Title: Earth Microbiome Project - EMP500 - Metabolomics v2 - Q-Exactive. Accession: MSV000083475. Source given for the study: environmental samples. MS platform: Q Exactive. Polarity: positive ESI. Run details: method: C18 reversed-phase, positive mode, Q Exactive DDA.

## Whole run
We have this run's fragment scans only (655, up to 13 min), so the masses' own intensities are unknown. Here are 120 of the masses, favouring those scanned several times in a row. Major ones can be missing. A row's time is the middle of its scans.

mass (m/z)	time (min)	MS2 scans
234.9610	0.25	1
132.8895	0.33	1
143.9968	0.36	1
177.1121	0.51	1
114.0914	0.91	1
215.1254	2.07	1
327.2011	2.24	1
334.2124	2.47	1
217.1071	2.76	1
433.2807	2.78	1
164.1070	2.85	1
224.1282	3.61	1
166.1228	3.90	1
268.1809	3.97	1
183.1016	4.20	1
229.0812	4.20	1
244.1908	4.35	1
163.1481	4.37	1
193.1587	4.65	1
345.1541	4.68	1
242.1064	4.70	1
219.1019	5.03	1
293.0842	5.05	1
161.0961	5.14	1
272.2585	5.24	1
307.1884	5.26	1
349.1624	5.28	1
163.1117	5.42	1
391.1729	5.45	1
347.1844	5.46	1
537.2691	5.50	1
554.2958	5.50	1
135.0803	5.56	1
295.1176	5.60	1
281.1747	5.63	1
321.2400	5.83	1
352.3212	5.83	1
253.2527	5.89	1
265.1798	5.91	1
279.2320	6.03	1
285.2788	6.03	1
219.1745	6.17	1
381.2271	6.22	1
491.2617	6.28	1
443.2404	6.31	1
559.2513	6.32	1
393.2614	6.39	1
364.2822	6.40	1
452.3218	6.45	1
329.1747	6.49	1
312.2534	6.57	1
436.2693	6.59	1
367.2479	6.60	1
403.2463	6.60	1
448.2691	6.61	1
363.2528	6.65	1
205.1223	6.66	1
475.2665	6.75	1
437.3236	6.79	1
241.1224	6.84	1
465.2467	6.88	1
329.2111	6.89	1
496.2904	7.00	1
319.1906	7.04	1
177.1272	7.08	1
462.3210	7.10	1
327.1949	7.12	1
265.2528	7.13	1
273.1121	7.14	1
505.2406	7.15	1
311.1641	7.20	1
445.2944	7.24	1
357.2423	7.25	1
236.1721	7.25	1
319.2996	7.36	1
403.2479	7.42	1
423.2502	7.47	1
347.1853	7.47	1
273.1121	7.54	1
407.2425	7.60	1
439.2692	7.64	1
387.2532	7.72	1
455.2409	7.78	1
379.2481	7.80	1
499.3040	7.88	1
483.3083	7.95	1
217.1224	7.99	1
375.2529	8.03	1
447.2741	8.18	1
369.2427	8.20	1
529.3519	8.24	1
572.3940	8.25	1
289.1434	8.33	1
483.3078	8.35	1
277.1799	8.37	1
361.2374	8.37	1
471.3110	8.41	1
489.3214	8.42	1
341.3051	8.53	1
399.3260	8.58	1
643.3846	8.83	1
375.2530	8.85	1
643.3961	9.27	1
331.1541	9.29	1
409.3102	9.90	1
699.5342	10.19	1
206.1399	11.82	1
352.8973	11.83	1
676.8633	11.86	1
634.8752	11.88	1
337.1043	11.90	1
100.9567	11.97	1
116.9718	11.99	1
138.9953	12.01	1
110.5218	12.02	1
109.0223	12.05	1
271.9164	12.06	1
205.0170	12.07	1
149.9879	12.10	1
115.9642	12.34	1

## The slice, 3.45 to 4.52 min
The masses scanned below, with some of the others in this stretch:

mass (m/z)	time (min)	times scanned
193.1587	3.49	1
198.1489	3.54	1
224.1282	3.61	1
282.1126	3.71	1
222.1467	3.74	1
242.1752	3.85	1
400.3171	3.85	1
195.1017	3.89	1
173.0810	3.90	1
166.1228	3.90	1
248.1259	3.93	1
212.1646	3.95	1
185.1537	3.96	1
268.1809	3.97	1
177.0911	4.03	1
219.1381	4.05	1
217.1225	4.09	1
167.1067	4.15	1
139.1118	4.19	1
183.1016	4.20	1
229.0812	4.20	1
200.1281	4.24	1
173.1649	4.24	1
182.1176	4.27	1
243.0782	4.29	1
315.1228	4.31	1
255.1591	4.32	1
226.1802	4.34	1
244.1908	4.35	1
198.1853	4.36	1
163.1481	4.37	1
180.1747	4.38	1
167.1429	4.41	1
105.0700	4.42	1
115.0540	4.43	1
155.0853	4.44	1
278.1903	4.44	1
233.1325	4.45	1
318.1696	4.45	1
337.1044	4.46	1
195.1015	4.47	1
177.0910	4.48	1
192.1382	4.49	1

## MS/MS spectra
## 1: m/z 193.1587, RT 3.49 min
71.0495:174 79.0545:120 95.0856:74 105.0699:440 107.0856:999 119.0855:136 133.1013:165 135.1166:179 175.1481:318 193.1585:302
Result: The ion is C13H21O+. (p = 1.00).
Peaks: 193.1585: C13H21O+ (precursor); 175.1481: C13H19+; 135.1166: C10H15+; 133.1013: C10H13+; 119.0855: C9H11+; 107.0856: C8H11+; 105.0699: C8H9+; 95.0856: C7H11+; 79.0545: C6H7+; 71.0495: C4H7O+

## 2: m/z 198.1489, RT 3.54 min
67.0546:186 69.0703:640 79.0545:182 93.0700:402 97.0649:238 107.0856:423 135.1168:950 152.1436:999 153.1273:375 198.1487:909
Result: The ion is C11H20NO2+. (p = 1.00).
Peaks: 198.1487: C11H20NO2+ (precursor); 153.1273: C10H17O+; 152.1436: C10H18N+; 135.1168: C10H15+; 107.0856: C8H11+; 97.0649: C6H9O+; 93.0700: C7H9+; 79.0545: C6H7+; 69.0703: C5H9+; 67.0546: C5H7+
Possible structures (probability): azacyclododecane-2,12-dione, O=C1CCCCCCCCCC(=O)N1 as [M+H]+ 9%; 11-amino-11-oxoundecanoic acid, NC(=O)CCCCCCCCCC(=O)O as [M+H-H2O]+ (in silico) 3%; something else 88%

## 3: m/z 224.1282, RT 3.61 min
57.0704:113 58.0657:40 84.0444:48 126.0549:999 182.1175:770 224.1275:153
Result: The ion is C12H18NO3+. (p = 0.99).
Peaks: 224.1275: C12H18NO3+ (precursor); 182.1175: C10H16NO2+; 126.0549: C6H8NO2+; 84.0444: C4H6NO+; 58.0657: C3H8N+; 57.0704: C4H9+

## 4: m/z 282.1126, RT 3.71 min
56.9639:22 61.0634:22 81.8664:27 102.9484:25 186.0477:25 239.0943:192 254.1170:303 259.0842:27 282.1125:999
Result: The ion is C17H16NO3+. (p = 0.94).
Peaks: 282.1125: C17H16NO3+ (precursor); 254.1170: C16H16NO2+; 239.0943: C15H13NO2+•
Possible structures for C17H15NO3 [M+H]+ (probability): 2-(3-methoxyphenyl)-5,6-dimethyl-1-oxidoindol-1-ium-3-one, COc1cccc(C2=[N+]([O-])c3cc(C)c(C)cc3C2=O)c1 9%; 5-methoxy-2-(4-methoxyphenyl)-1H-indole-3-carbaldehyde, COc1ccc(-c2[nH]c3ccc(OC)cc3c2C=O)cc1 3%; something else 88%

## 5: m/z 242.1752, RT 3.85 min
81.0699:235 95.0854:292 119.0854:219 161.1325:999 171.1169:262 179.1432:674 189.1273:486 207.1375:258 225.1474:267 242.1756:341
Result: The ion is C13H24NO3+. (p = 0.99).
Peaks: 242.1756: C13H24NO3+ (precursor); 207.1375: C13H19O2+; 189.1273: C13H17O+; 179.1432: C12H19O+; 171.1169: C13H15+; 161.1325: C12H17+; 119.0854: C9H11+; 95.0854: C7H11+; 81.0699: C6H9+

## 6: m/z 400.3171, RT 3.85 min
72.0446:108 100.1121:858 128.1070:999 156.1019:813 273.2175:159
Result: Ion C21H42N3O4+, likely [M+H]+ of C21H41N3O4; structure open. (p = 0.80). Likely class: Carboxylic acids and derivatives.
Peaks: 273.2175: C14H29N2O3+; 156.1019: C8H14NO2+; 128.1070: C7H14NO+; 100.1121: C6H14N+; 72.0446: C3H6NO+

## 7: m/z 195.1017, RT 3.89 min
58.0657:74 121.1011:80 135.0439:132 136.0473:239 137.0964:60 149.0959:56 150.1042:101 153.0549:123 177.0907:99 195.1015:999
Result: The ion is C11H15O3+. (p = 0.99).
Peaks: 195.1015: C11H15O3+ (precursor); 177.0907: C11H13O2+; 153.0549: C8H9O3+; 150.1042: C10H14O+•; 149.0959: C10H13O+; 137.0964: C9H13O+; 135.0439: C8H7O2+; 121.1011: C9H13+

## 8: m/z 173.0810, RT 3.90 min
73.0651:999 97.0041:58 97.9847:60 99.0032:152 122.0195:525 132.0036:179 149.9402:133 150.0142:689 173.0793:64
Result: The ion is C8H13O4+. This scan alone may not settle the call. Some main peaks are unassigned, so the spectrum may be mixed.

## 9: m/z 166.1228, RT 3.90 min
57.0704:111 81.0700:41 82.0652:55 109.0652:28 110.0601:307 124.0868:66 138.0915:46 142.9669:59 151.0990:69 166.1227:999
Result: The ion is C10H16NO+. (p = 0.99).
Peaks: 166.1227: C10H16NO+ (precursor); 151.0990: C9H13NO+•; 138.0915: C8H12NO+; 110.0601: C6H8NO+; 109.0652: C7H9O+; 82.0652: C5H8N+; 81.0700: C6H9+; 57.0704: C4H9+

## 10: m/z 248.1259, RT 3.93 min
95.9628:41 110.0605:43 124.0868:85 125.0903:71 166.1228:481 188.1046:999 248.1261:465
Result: The ion is C12H19NNaO3+. (p = 0.91).
Peaks: 248.1261: C12H19NNaO3+ (precursor); 188.1046: C10H15NNaO+; 166.1228: C10H16NO+; 110.0605: C6H8NO+
Possible structures for C12H19NO3 [M+Na]+ (probability): [3-(cyanomethyl)-2-methyl-6-oxoheptan-2-yl] acetate, CC(=O)CCC(CC#N)C(C)(C)OC(C)=O 14%; CC(=O)OC1CCC2CCCCC2C1=NO 4%; something else 82%

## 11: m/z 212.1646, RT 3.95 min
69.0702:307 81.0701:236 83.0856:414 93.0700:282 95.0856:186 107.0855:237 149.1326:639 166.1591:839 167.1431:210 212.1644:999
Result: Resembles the [M+H-H2O]+ spectrum of Dodecanedioic acid (O=C(O)CCCCCCCCCCC(=O)O, m/z 213.1485); the precursor differs by +HN -O. Ion formula C12H22NO2+. Treat the relationship as a lead only.
Peaks: 212.1644: C12H22NO2+ (precursor); 167.1431: C11H19O+; 166.1591: C11H20N+; 149.1326: C11H17+; 107.0855: C8H11+; 95.0856: C7H11+; 93.0700: C7H9+; 83.0856: C6H11+; 81.0701: C6H9+; 69.0702: C5H9+

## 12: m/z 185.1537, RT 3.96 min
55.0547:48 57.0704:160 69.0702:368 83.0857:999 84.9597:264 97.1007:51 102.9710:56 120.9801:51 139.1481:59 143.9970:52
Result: Ion C11H21O2+, likely [M+H]+ of C11H20O2; structure open. (p = 0.84).
Peaks: 139.1481: C10H19+; 97.1007: C7H13+; 83.0857: C6H11+; 69.0702: C5H9+; 57.0704: C4H9+; 55.0547: C4H7+
Possible structures for C11H20O2 [M+H]+ (probability): 6E-Nonenyl acetate, CCC=CCCCCCOC(C)=O 5%; 3,7-dimethyloct-6-en-1-yl formate, CC(C)=CCCC(C)CCOC=O 5%; something else 90%

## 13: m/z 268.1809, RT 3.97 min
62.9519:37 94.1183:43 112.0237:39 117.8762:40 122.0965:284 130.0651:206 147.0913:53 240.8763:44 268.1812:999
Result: Ion C17H22N3+, likely [M+H]+ of C17H21N3; structure open. (p = 0.81).
Peaks: 268.1812: C17H22N3+ (precursor); 147.0913: C9H11N2+; 130.0651: C9H8N+; 122.0965: C8H12N+
Possible structures for C17H21N3 [M+H]+ (probability): 1,2-bis(4-ethylphenyl)guanidine, CCc1ccc(N=C(N)Nc2ccc(CC)cc2)cc1 14%; 4-(1,3-dimethyl-2H-benzimidazol-2-yl)-N,N-dimethylaniline, CN(C)c1ccc(C2N(C)c3ccccc3N2C)cc1 3%; CNc1ccc(C(=N)c2ccc(NC)c(C)c2)cc1C 3%; 1,2-bis(3-ethylphenyl)guanidine, CCc1cccc(N=C(N)Nc2cccc(CC)c2)c1 3%; something else 77%

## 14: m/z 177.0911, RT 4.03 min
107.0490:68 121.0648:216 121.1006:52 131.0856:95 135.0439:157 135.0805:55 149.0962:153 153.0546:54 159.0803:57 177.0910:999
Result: The ion is C11H13O2+. (p = 0.99).
Peaks: 177.0910: C11H13O2+ (precursor); 159.0803: C11H11O+; 149.0962: C10H13O+; 135.0805: C9H11O+; 135.0439: C8H7O2+; 131.0856: C10H11+; 121.1006: C9H13+; 121.0648: C8H9O+; 107.0490: C7H7O+

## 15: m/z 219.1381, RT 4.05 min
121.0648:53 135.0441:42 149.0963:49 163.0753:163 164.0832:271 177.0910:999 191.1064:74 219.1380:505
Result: The ion is C14H19O2+. (p = 0.99).
Peaks: 219.1380: C14H19O2+ (precursor); 191.1064: C12H15O2+; 177.0910: C11H13O2+; 164.0832: C10H12O2+•; 163.0753: C10H11O2+; 149.0963: C10H13O+; 135.0441: C8H7O2+; 121.0648: C8H9O+
Possible structures for C14H18O2 [M+H]+ (probability): 2,2,7,7-tetramethyl-3,6-dihydrofuro[3,2-g][1]benzofuran, CC1(C)Cc2ccc3c(c2O1)OC(C)(C)C3 6%; 3,8-dimethyl-2,3,4,7,8,9-hexahydropyrano[2,3-g]chromene, CC1COc2cc3c(cc2C1)OCC(C)C3 5%; 2,2-dimethyl-7-(2-methylprop-2-enoxy)-3H-1-benzofuran, C=C(C)COc1cccc2c1OC(C)(C)C2 4%; something else 85%

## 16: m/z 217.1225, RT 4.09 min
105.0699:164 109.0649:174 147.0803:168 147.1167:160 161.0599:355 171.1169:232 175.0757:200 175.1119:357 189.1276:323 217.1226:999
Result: The ion is C14H17O2+. (p = 1.00).
Peaks: 217.1226: C14H17O2+ (precursor); 189.1276: C13H17O+; 175.1119: C12H15O+; 175.0757: C11H11O2+; 171.1169: C13H15+; 161.0599: C10H9O2+; 147.1167: C11H15+; 147.0803: C10H11O+; 109.0649: C7H9O+; 105.0699: C8H9+

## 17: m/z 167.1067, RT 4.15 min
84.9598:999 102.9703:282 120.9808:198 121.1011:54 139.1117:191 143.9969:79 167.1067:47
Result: The ion is C10H15O2+. Some main peaks are unassigned, so the spectrum may be mixed.

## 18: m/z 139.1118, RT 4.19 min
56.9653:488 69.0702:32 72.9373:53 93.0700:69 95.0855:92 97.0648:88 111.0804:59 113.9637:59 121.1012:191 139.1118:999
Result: The ion is C9H15O+.

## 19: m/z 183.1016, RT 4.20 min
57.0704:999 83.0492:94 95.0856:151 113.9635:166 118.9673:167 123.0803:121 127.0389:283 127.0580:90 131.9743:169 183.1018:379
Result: Ion C10H15O3+, likely [M+H]+ of C10H14O3; structure open. (p = 0.88).
Peaks: 183.1018: C10H15O3+ (precursor); 127.0389: C6H7O3+; 123.0803: C8H11O+; 95.0856: C7H11+; 83.0492: C5H7O+; 57.0704: C4H9+

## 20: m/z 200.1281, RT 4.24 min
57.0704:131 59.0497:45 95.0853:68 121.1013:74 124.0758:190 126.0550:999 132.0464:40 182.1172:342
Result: The ion is C10H18NO3+. (p = 1.00).
Peaks: 182.1172: C10H16NO2+; 126.0550: C6H8NO2+; 124.0758: C7H10NO+; 121.1013: C9H13+; 95.0853: C7H11+; 59.0497: C3H7O+; 57.0704: C4H9+

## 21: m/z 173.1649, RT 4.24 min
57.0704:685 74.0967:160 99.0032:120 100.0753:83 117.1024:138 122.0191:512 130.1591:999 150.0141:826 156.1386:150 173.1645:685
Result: Ion C9H21N2O+, likely [M+H]+ of C9H20N2O; structure open. (p = 0.98). Likely class: Organic carbonic acids and derivatives.
Peaks: 173.1645: C9H21N2O+ (precursor); 156.1386: C9H18NO+; 130.1591: C8H20N+; 117.1024: C5H13N2O+; 100.0753: C5H10NO+; 74.0967: C4H12N+; 57.0704: C4H9+
Possible structures for C9H20N2O [M+H]+ (probability): 1,1-dibutylurea, CCCCN(CCCC)C(N)=O 10%; something else 90%

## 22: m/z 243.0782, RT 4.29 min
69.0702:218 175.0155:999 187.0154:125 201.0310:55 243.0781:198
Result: Ion C11H16O4P+, likely [M+H]+ of C11H15O4P; structure open. (p = 0.78). Likely class: Organic phosphoric acids and derivatives.
Peaks: 243.0781: C11H16O4P+ (precursor); 201.0310: C8H10O4P+; 187.0154: C7H8O4P+; 175.0155: C6H8O4P+; 69.0702: C5H9+
Possible structures for C11H15O4P [M+H]+ (probability): CC1(C)COP(=O)(Oc2ccccc2)OC1 49%; CC1(C)CCOP(=O)(Oc2ccccc2)O1 8%; CC1CC(C)OP(=O)(Oc2ccccc2)O1 3%; something else 40%

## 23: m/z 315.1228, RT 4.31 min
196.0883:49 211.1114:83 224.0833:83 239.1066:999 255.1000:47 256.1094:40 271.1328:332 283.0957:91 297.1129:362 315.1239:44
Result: Ion C18H19O5+, likely [M+H]+ of C18H18O5; structure open. (p = 0.85).
Peaks: 315.1239: C18H19O5+ (precursor); 297.1129: C18H17O4+; 283.0957: C17H15O4+; 271.1328: C17H19O3+; 239.1066: C16H15O2+; 211.1114: C15H15O+

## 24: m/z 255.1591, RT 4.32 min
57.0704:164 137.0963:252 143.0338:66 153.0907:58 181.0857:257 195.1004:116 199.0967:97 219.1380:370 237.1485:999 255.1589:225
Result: Ion C14H23O4+, likely [M+H]+ of C14H22O4; structure open. (p = 0.97).
Peaks: 255.1589: C14H23O4+ (precursor); 237.1485: C14H21O3+; 219.1380: C14H19O2+; 199.0967: C10H15O4+; 181.0857: C10H13O3+; 153.0907: C9H13O2+; 143.0338: C6H7O4+; 137.0963: C9H13O+; 57.0704: C4H9+
Possible structures for C14H22O4 [M+H]+ (probability): CC(C)CCC(=O)C1=C(O)C(CC(C)C)OC1=O 11%; CC(C)CCC1OC(=O)C(C(=O)CC(C)C)=C1O 10%; something else 79%

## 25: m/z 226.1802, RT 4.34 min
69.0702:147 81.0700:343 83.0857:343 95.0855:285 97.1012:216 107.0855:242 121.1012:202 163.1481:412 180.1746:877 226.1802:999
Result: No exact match. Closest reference: FA 13:1;O2 ([M+H-H2O]+ 227.1642), shifted by -0.9840 (+HN -O). Ion formula C13H24NO2+. Likely change: O replaced by NH (such as acid to amide). Treat the relationship as a lead only.
Peaks: 226.1802: C13H24NO2+ (precursor); 180.1746: C12H22N+; 163.1481: C12H19+; 121.1012: C9H13+; 107.0855: C8H11+; 97.1012: C7H13+; 95.0855: C7H11+; 83.0857: C6H11+; 81.0700: C6H9+; 69.0702: C5H9+

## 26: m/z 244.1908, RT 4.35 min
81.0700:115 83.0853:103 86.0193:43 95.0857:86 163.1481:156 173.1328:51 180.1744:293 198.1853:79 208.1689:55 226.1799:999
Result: Ion C13H26NO3+, likely [M+H]+ of C13H25NO3; structure open. (p = 0.96). Likely class: Fatty Acyls.
Peaks: 226.1799: C13H24NO2+; 208.1689: C13H22NO+; 198.1853: C12H24NO+; 180.1744: C12H22N+; 173.1328: C13H17+; 163.1481: C12H19+; 95.0857: C7H11+; 83.0853: C6H11+; 81.0700: C6H9+
Possible structures for C13H25NO3 [M+H]+ (probability): 13-amino-13-oxotridecanoic acid, NC(=O)CCCCCCCCCCCC(=O)O (in silico) 21%; something else 79%

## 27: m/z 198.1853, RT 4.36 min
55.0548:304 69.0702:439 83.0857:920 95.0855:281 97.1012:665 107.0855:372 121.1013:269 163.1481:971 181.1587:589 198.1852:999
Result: The ion is C12H24NO+. (p = 1.00).
Peaks: 198.1852: C12H24NO+ (precursor); 181.1587: C12H21O+; 163.1481: C12H19+; 121.1013: C9H13+; 107.0855: C8H11+; 97.1012: C7H13+; 95.0855: C7H11+; 83.0857: C6H11+; 69.0702: C5H9+; 55.0548: C4H7+

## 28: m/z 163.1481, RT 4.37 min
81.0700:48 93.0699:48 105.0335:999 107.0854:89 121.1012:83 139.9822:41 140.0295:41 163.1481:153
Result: The ion is C12H19+. May be an in-source fragment. Some main peaks are unassigned, so the spectrum may be mixed.

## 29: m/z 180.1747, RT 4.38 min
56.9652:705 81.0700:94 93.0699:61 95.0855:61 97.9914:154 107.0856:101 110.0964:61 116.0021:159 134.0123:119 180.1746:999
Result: The ion is C12H22N+. This scan alone may not settle the call. Some main peaks are unassigned, so the spectrum may be mixed.

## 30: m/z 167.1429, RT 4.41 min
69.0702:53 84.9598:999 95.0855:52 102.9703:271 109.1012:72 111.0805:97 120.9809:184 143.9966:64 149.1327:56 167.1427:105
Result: The ion is C11H19O+. Some main peaks are unassigned, so the spectrum may be mixed.

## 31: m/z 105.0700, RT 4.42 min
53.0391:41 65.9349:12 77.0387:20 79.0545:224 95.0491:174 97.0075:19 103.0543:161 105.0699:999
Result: The ion is C8H9+. May be an in-source fragment.

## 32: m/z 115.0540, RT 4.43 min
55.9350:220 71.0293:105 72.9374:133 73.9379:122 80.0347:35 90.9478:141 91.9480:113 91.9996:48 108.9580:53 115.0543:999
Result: Reads as inorganic or metal-containing ion. This scan alone may not settle the call. (p = 0.78)

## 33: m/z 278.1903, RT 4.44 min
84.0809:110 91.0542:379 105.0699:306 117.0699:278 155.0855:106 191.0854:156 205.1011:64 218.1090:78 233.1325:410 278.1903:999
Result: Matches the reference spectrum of Amitriptyline. Formula C20H23N, ion [M+H]+, structure CN(C)CCC=C1c2ccccc2CCc2ccccc21. (Benzenoids > Dibenzocycloheptenes).
Peaks: 278.1903: C20H24N+ (precursor); 233.1325: C18H17+; 218.1090: C17H14+•; 205.1011: C16H13+ (piece *C=C1c2ccccc2CCc2ccccc21); 191.0854: C15H11+; 155.0855: C12H11+; 117.0699: C9H9+; 105.0699: C8H9+; 91.0542: C7H7+ benzyl/tropylium; 84.0809: C5H10N+

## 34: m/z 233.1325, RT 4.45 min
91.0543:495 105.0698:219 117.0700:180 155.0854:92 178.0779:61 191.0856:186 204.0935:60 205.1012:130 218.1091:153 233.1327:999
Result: The ion is C18H17+. (p = 1.00).
Peaks: 233.1327: C18H17+ (precursor); 218.1091: C17H14+•; 205.1012: C16H13+; 204.0935: C16H12+•; 191.0856: C15H11+; 178.0779: C14H10+•; 155.0854: C12H11+; 117.0700: C9H9+; 105.0698: C8H9+; 91.0543: C7H7+

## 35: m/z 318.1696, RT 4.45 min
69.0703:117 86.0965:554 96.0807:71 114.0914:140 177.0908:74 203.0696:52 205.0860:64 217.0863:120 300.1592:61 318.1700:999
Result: The ion is C18H24NO4+. (p = 0.99).
Peaks: 318.1700: C18H24NO4+ (precursor); 300.1592: C18H22NO3+; 217.0863: C13H13O3+; 205.0860: C12H13O3+; 203.0696: C12H11O3+; 177.0908: C11H13O2+; 114.0914: C6H12NO+; 96.0807: C6H10N+; 86.0965: C5H12N+; 69.0703: C5H9+

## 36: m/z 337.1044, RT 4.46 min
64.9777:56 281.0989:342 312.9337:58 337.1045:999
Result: Tentative composition C18H18NaO5+. This scan alone may not settle the call.

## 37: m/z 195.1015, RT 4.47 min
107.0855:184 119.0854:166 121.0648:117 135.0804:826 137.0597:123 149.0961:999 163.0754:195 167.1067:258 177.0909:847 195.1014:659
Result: Ion C11H15O3+, likely [M+H]+ of C11H14O3; structure open. (p = 0.89).
Peaks: 195.1014: C11H15O3+ (precursor); 177.0909: C11H13O2+; 167.1067: C10H15O2+; 163.0754: C10H11O2+; 149.0961: C10H13O+; 137.0597: C8H9O2+; 135.0804: C9H11O+; 121.0648: C8H9O+; 119.0854: C9H11+; 107.0855: C8H11+

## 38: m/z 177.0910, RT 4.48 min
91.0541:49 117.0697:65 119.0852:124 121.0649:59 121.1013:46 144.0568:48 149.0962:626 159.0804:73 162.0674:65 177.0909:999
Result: Elutes with scan 37, and together they fit one molecule, C11H14O3, as [M+H]+ there and [M+H-H2O]+ here. So this ion is probably C11H13O2+.
Peaks: 177.0909: C11H13O2+ (precursor); 162.0674: C10H10O2+•; 159.0804: C11H11O+; 149.0962: C10H13O+; 121.1013: C9H13+; 121.0649: C8H9O+; 119.0852: C9H11+; 117.0697: C9H9+; 91.0541: C7H7+

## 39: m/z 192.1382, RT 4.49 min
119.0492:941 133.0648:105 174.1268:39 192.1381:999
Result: The ion is C12H18NO+. (p = 1.00).
Peaks: 192.1381: C12H18NO+ (precursor); 174.1268: C12H16N+; 133.0648: C9H9O+; 119.0492: C8H7O+

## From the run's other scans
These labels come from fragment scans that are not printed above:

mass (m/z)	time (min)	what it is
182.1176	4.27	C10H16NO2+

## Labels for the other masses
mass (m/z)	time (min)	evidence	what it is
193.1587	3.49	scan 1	C13H21O+
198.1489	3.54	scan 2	C11H20NO2+
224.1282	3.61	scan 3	C12H18NO3+
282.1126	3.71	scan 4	C17H16NO3+
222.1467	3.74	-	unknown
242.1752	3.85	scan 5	C13H24NO3+
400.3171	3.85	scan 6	probably C21H41N3O4 [M+H]+
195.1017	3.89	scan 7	C11H15O3+
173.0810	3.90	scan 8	probably C8H13O4+ (the spectrum may be mixed)
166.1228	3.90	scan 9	C10H16NO+
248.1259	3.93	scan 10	C12H19NNaO3+
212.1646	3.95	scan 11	C12H22NO2+
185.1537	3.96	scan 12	probably C11H20O2 [M+H]+
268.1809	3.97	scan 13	probably C17H21N3 [M+H]+
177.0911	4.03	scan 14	C11H13O2+
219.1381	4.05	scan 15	C14H19O2+
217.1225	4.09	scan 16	C14H17O2+
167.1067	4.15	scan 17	probably C10H15O2+ (the spectrum may be mixed)
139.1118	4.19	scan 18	probably C9H15O+
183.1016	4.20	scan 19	probably C10H14O3 [M+H]+
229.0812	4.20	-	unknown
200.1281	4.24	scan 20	C10H18NO3+
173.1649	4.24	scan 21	probably C9H20N2O [M+H]+
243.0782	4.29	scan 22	probably C11H15O4P [M+H]+
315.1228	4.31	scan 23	probably C18H18O5 [M+H]+
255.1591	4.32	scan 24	probably C14H22O4 [M+H]+
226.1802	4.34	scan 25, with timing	probably [M+H-H2O]+ of the molecule that gives 244.1908 (C13H25NO3)
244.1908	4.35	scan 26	probably C13H25NO3 [M+H]+
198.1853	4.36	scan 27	C12H24NO+
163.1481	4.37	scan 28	probably C12H19+ (the spectrum may be mixed)
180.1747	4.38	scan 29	probably C12H22N+ (the spectrum may be mixed)
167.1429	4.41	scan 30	probably C11H19O+ (the spectrum may be mixed)
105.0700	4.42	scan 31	probably C8H9+
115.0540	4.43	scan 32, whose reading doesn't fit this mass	unknown
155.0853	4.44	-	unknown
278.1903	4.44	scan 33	putatively Amitriptyline, C20H23N [M+H]+
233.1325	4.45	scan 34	C18H17+
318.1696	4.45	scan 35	C18H24NO4+
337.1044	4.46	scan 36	tentatively C18H18NaO5+
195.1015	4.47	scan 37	probably C11H14O3 [M+H]+
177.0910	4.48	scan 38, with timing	probably [M+H-H2O]+ of the molecule that gives 195.1015 (C11H14O3)
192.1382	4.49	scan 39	C12H18NO+

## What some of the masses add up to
- At 4.35 min, 2 masses probably come from one molecule, C13H25NO3: 244.1908 [M+H]+ and 226.1802 [M+H-H2O]+.
- At 4.47 min, 2 masses probably come from one molecule, C11H14O3: 195.1015 [M+H]+ and 177.0910 [M+H-H2O]+.